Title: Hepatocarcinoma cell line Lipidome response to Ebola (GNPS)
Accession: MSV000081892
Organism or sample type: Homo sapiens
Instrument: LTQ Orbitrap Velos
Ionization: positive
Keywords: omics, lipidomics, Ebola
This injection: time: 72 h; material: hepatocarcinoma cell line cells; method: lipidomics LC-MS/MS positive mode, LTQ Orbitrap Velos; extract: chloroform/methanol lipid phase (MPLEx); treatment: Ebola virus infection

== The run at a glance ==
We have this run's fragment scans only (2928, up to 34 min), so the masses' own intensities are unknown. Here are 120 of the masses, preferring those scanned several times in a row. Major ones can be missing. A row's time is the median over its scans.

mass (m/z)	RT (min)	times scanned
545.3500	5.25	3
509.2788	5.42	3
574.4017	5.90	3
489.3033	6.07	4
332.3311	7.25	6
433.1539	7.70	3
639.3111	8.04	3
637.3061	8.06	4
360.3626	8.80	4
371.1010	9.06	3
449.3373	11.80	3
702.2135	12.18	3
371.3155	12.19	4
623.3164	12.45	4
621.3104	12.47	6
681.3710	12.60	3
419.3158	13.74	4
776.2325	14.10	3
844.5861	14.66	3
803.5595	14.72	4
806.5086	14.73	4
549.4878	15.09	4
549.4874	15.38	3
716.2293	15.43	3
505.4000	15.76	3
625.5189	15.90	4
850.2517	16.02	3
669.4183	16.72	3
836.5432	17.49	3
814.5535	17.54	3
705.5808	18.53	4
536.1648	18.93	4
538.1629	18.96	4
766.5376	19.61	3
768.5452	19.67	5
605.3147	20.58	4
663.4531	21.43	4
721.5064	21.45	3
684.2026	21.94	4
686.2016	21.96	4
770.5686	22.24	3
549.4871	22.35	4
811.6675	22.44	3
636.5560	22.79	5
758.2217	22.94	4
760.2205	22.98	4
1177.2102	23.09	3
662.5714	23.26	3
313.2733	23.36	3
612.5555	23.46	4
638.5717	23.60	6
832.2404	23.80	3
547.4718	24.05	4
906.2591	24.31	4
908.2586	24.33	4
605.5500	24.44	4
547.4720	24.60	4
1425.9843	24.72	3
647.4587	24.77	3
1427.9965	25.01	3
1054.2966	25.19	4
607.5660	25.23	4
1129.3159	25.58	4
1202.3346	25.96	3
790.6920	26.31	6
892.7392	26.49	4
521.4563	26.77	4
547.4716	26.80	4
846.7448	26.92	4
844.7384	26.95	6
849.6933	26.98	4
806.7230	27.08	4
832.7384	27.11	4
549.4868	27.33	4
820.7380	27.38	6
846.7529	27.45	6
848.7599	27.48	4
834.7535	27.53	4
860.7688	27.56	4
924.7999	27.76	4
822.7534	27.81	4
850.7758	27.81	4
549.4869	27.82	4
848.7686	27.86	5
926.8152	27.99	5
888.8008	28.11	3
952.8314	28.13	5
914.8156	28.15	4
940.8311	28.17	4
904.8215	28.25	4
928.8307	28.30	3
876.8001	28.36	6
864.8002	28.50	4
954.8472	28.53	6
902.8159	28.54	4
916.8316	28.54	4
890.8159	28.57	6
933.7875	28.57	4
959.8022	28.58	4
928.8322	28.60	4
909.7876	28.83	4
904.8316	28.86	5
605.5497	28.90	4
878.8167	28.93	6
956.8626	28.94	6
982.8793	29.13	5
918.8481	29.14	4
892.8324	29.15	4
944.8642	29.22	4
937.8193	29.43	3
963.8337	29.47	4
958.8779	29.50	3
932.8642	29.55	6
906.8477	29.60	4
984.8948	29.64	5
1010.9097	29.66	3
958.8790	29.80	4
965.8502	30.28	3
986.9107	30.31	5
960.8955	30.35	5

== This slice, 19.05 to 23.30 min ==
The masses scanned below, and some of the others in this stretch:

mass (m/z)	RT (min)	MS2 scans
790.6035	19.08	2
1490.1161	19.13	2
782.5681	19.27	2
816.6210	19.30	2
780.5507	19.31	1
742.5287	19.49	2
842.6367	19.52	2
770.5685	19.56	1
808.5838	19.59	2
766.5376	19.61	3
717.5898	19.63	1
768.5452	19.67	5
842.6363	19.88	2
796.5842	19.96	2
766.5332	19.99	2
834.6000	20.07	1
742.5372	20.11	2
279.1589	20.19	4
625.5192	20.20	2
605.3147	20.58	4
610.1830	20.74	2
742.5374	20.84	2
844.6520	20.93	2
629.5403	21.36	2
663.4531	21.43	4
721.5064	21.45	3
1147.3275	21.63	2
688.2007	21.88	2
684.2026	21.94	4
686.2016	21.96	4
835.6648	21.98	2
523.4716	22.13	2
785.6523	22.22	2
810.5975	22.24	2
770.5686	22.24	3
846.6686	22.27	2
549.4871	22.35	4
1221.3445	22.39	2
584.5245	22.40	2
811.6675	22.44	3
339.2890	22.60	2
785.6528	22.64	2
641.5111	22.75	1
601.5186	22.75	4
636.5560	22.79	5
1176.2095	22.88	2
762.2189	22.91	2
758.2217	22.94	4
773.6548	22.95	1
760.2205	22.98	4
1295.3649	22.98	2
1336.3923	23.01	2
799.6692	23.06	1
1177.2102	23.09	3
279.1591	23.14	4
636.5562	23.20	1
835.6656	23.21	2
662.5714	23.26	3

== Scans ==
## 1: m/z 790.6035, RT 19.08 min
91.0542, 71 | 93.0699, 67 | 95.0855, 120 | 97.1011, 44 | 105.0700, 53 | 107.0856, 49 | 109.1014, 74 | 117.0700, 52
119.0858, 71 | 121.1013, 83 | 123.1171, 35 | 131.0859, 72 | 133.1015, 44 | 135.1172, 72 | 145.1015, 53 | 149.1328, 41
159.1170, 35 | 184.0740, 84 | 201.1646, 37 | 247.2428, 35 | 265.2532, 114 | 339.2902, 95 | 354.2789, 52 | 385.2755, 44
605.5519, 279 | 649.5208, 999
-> By mass alone: 145.1015 C11H13+, 135.1172 C10H15+, 131.0859 C10H11+, 121.1013 C9H13+, 119.0858 C9H11+, 117.0700 C9H9+, 109.1014 C8H13+, 105.0700 C8H9+, 95.0855 C7H11+, 93.0699 C7H9+, 91.0542 C7H7+. No formula scored well. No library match.

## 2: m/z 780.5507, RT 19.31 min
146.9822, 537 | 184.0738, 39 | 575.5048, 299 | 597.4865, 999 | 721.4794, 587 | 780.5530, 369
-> C42H80NNaO8P+; most likely C42H80NO8P as [M+Na]+. No structure assigned. Estimated probability 0.83. Class: Glycerophospholipids.
Fragment ions:
- 146.9822: C2H5NaO4P+
- 575.5048: C37H67O4+
- 721.4794: C39H71NaO8P+ (loss of C3H9N)
- 780.5530: precursor

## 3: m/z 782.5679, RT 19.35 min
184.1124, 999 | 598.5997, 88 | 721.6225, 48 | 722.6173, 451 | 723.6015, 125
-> Tentatively the lipid PC 36:4 (C44H80NO8P, [M+H]+). Estimated probability 0.61.
Fragment ions:
- 184.1124: C13H14N+

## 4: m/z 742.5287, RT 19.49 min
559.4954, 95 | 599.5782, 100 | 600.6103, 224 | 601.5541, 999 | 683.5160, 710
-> Ion formula probably C41H75NO8P+. The selected precursor is its M+2 isotope peak.

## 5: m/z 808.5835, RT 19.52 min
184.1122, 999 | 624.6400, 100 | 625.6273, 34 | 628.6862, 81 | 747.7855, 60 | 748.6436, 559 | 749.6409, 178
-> Tentatively the lipid PC 38:5 (C46H82NO8P, [M+H]+). This scan alone may not settle the call. Estimated probability 0.67.
Fragment ions:
- 184.1122: C13H14N+

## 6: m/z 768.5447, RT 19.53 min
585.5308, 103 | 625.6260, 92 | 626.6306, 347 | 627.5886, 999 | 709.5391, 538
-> Ion formula C43H77NO8P+; adduct and structure open. The selected precursor is its M+2 isotope peak.

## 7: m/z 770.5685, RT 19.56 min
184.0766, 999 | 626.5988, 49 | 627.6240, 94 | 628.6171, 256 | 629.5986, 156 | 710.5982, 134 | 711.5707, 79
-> Ion formula probably C43H81NO8P+.
Fragment ions:
- 184.0766: C12H10NO+
- 711.5707: C42H80O6P+ (loss of CHNO2)

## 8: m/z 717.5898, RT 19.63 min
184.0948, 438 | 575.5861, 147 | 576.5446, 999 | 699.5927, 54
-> Ion formula probably C40H82N2O6P+. This scan alone may not settle the call.

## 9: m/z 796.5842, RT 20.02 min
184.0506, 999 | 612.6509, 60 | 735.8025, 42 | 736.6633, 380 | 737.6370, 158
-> Ion formula probably C45H83NO8P+. Estimated probability 0.84. Class: Glycerophospholipids. This scan alone may not settle the call.

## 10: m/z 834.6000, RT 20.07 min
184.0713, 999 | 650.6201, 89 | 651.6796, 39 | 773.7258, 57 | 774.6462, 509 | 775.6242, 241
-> Ion formula probably C48H85NO8P+. This scan alone may not settle the call.

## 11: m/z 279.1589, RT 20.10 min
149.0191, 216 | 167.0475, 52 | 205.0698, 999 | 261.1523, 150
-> C16H23O4+; most likely C16H22O4 as [M+H]+. No structure assigned. Some main peaks are unassigned, so the spectrum may be mixed.

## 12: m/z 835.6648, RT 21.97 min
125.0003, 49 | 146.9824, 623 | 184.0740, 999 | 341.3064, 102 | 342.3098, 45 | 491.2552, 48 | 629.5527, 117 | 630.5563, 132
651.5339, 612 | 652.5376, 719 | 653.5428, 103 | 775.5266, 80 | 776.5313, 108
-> Likely the lipid SM 44:5;O2 (C49H91N2O6P, [M+H]+).

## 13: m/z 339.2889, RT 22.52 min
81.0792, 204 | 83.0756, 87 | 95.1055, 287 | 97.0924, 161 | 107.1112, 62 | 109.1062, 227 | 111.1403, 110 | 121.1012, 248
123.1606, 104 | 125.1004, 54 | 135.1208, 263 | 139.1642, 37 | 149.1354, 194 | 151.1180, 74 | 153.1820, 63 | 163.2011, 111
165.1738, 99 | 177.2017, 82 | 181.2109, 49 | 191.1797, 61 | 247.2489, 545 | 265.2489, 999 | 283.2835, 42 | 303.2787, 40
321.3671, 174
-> C21H39O3+; most likely C21H38O3 as [M+H]+. No structure assigned. Some main peaks are unassigned, so the spectrum may be mixed.

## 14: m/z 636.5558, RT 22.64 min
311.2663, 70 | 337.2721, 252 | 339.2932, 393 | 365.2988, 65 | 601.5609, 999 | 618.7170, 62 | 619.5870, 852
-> Ion formula C39H74NO5+; adduct and structure open. This scan alone may not settle the call. Some main peaks are unassigned, so the spectrum may be mixed.

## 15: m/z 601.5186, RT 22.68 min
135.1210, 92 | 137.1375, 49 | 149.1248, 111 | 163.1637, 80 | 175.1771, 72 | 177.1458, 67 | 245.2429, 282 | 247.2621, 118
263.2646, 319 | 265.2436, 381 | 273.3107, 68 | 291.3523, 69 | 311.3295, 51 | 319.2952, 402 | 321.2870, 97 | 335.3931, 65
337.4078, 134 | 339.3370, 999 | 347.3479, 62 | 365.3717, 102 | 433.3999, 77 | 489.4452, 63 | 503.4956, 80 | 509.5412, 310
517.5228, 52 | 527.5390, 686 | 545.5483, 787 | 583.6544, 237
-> Ion formula probably C39H69O4+. Some main peaks are unassigned, so the spectrum may be mixed.

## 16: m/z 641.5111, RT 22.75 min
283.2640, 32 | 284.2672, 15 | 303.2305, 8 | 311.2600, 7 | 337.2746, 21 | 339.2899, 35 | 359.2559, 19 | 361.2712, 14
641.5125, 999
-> C39H70NaO5+; most likely C39H70O5 as [M+Na]+. No structure assigned. Estimated probability 0.78.
Fragment ions:
- 283.2640: C18H35O2+
- 303.2305: C18H32NaO2+
- 337.2746: C21H37O3+
- 339.2899: C21H39O3+
- 359.2559: C21H36NaO3+
- 361.2712: C21H38NaO3+
- 641.5125: precursor

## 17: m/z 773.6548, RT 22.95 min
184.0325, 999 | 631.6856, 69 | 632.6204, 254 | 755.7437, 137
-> Ion formula probably C44H90N2O6P+.

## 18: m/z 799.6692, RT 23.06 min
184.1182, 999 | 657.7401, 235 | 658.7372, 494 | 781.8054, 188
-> Ion formula probably C46H92N2O6P+. This scan alone may not settle the call. Some main peaks are unassigned, so the spectrum may be mixed.

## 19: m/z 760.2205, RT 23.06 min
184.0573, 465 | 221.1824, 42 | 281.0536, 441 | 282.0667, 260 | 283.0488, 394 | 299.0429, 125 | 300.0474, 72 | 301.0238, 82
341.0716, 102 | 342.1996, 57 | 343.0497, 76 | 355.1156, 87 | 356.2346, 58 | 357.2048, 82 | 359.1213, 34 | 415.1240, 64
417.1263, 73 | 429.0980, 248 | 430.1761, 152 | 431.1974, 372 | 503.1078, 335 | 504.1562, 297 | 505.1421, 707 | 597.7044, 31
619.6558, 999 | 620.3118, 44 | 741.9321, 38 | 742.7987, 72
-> Reads as siloxane background ion. This scan alone may not settle the call. Estimated probability 0.93.

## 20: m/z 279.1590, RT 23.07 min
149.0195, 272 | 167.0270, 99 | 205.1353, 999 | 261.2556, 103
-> Ion formula C16H23O4+; adduct and structure open. This scan alone may not settle the call. Some main peaks are unassigned, so the spectrum may be mixed.

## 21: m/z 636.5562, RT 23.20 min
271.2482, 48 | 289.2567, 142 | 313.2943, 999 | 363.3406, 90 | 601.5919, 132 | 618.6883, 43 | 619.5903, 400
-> Ion formula probably C39H74NO5+. Some main peaks are unassigned, so the spectrum may be mixed.

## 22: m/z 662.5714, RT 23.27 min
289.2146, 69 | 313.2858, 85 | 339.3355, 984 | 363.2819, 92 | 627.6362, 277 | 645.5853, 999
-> Ion formula probably C41H76NO5+. This scan alone may not settle the call. Some main peaks are unassigned, so the spectrum may be mixed.

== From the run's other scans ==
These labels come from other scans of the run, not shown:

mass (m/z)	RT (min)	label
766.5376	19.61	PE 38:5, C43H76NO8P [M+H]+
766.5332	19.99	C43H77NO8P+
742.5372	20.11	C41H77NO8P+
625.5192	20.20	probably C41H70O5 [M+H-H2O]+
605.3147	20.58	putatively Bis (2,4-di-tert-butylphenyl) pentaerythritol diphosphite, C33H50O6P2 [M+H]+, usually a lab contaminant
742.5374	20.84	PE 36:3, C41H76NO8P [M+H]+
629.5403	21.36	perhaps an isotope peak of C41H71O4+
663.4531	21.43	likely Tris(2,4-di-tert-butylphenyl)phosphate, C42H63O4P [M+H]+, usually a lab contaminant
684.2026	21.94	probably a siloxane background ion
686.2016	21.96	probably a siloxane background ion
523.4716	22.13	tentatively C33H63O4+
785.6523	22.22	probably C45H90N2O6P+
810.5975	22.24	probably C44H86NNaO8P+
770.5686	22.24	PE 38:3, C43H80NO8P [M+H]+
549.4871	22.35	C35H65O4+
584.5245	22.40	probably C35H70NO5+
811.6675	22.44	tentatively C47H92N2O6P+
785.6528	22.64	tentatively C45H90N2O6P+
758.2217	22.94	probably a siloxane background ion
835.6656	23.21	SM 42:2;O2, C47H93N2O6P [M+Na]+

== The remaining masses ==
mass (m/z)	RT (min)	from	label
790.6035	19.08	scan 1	unknown
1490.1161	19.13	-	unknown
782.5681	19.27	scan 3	tentatively PC 36:4, C44H80NO8P [M+H]+
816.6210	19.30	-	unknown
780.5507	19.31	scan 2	probably C42H80NO8P [M+Na]+
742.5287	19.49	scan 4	perhaps an isotope peak of C41H75NO8P+
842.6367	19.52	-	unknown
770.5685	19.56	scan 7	tentatively C43H81NO8P+
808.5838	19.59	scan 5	tentatively PC 38:5, C46H82NO8P [M+H]+
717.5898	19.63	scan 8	tentatively C40H82N2O6P+
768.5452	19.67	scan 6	perhaps an isotope peak of C43H77NO8P+
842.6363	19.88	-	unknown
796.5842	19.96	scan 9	tentatively C45H83NO8P+
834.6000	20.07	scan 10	tentatively C48H85NO8P+
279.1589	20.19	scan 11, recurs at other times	probably C16H22O4 [M+H]+ (the spectrum may be mixed) (perhaps background, or a peak's tail)
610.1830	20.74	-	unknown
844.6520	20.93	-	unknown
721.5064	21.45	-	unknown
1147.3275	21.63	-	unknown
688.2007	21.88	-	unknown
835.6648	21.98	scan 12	likely SM 44:5;O2, C49H91N2O6P [M+H]+
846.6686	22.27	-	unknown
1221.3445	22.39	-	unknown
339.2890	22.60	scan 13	probably C21H38O3 [M+H]+ (the spectrum may be mixed)
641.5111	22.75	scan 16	probably C39H70O5 [M+Na]+
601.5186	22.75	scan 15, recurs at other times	tentatively C39H69O4+ (the spectrum may be mixed) (perhaps background, or a peak's tail)
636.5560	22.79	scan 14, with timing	probably [M+NH4]+ of the molecule that gives 641.5111 (C39H70O5)
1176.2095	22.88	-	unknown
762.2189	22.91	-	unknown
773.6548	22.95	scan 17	tentatively C44H90N2O6P+
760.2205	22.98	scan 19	probably a siloxane background ion
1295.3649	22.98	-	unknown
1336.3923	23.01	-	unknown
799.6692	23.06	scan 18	tentatively C46H92N2O6P+ (the spectrum may be mixed)
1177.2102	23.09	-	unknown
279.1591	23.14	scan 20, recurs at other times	probably C16H23O4+ (the spectrum may be mixed) (perhaps background, or a peak's tail)
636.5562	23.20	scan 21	tentatively C39H74NO5+ (the spectrum may be mixed)
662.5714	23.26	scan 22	tentatively C41H76NO5+ (the spectrum may be mixed)

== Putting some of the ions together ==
- At 22.75 min, 2 masses probably come from one molecule, C39H70O5: 641.5111 [M+Na]+ and 636.5560 [M+NH4]+.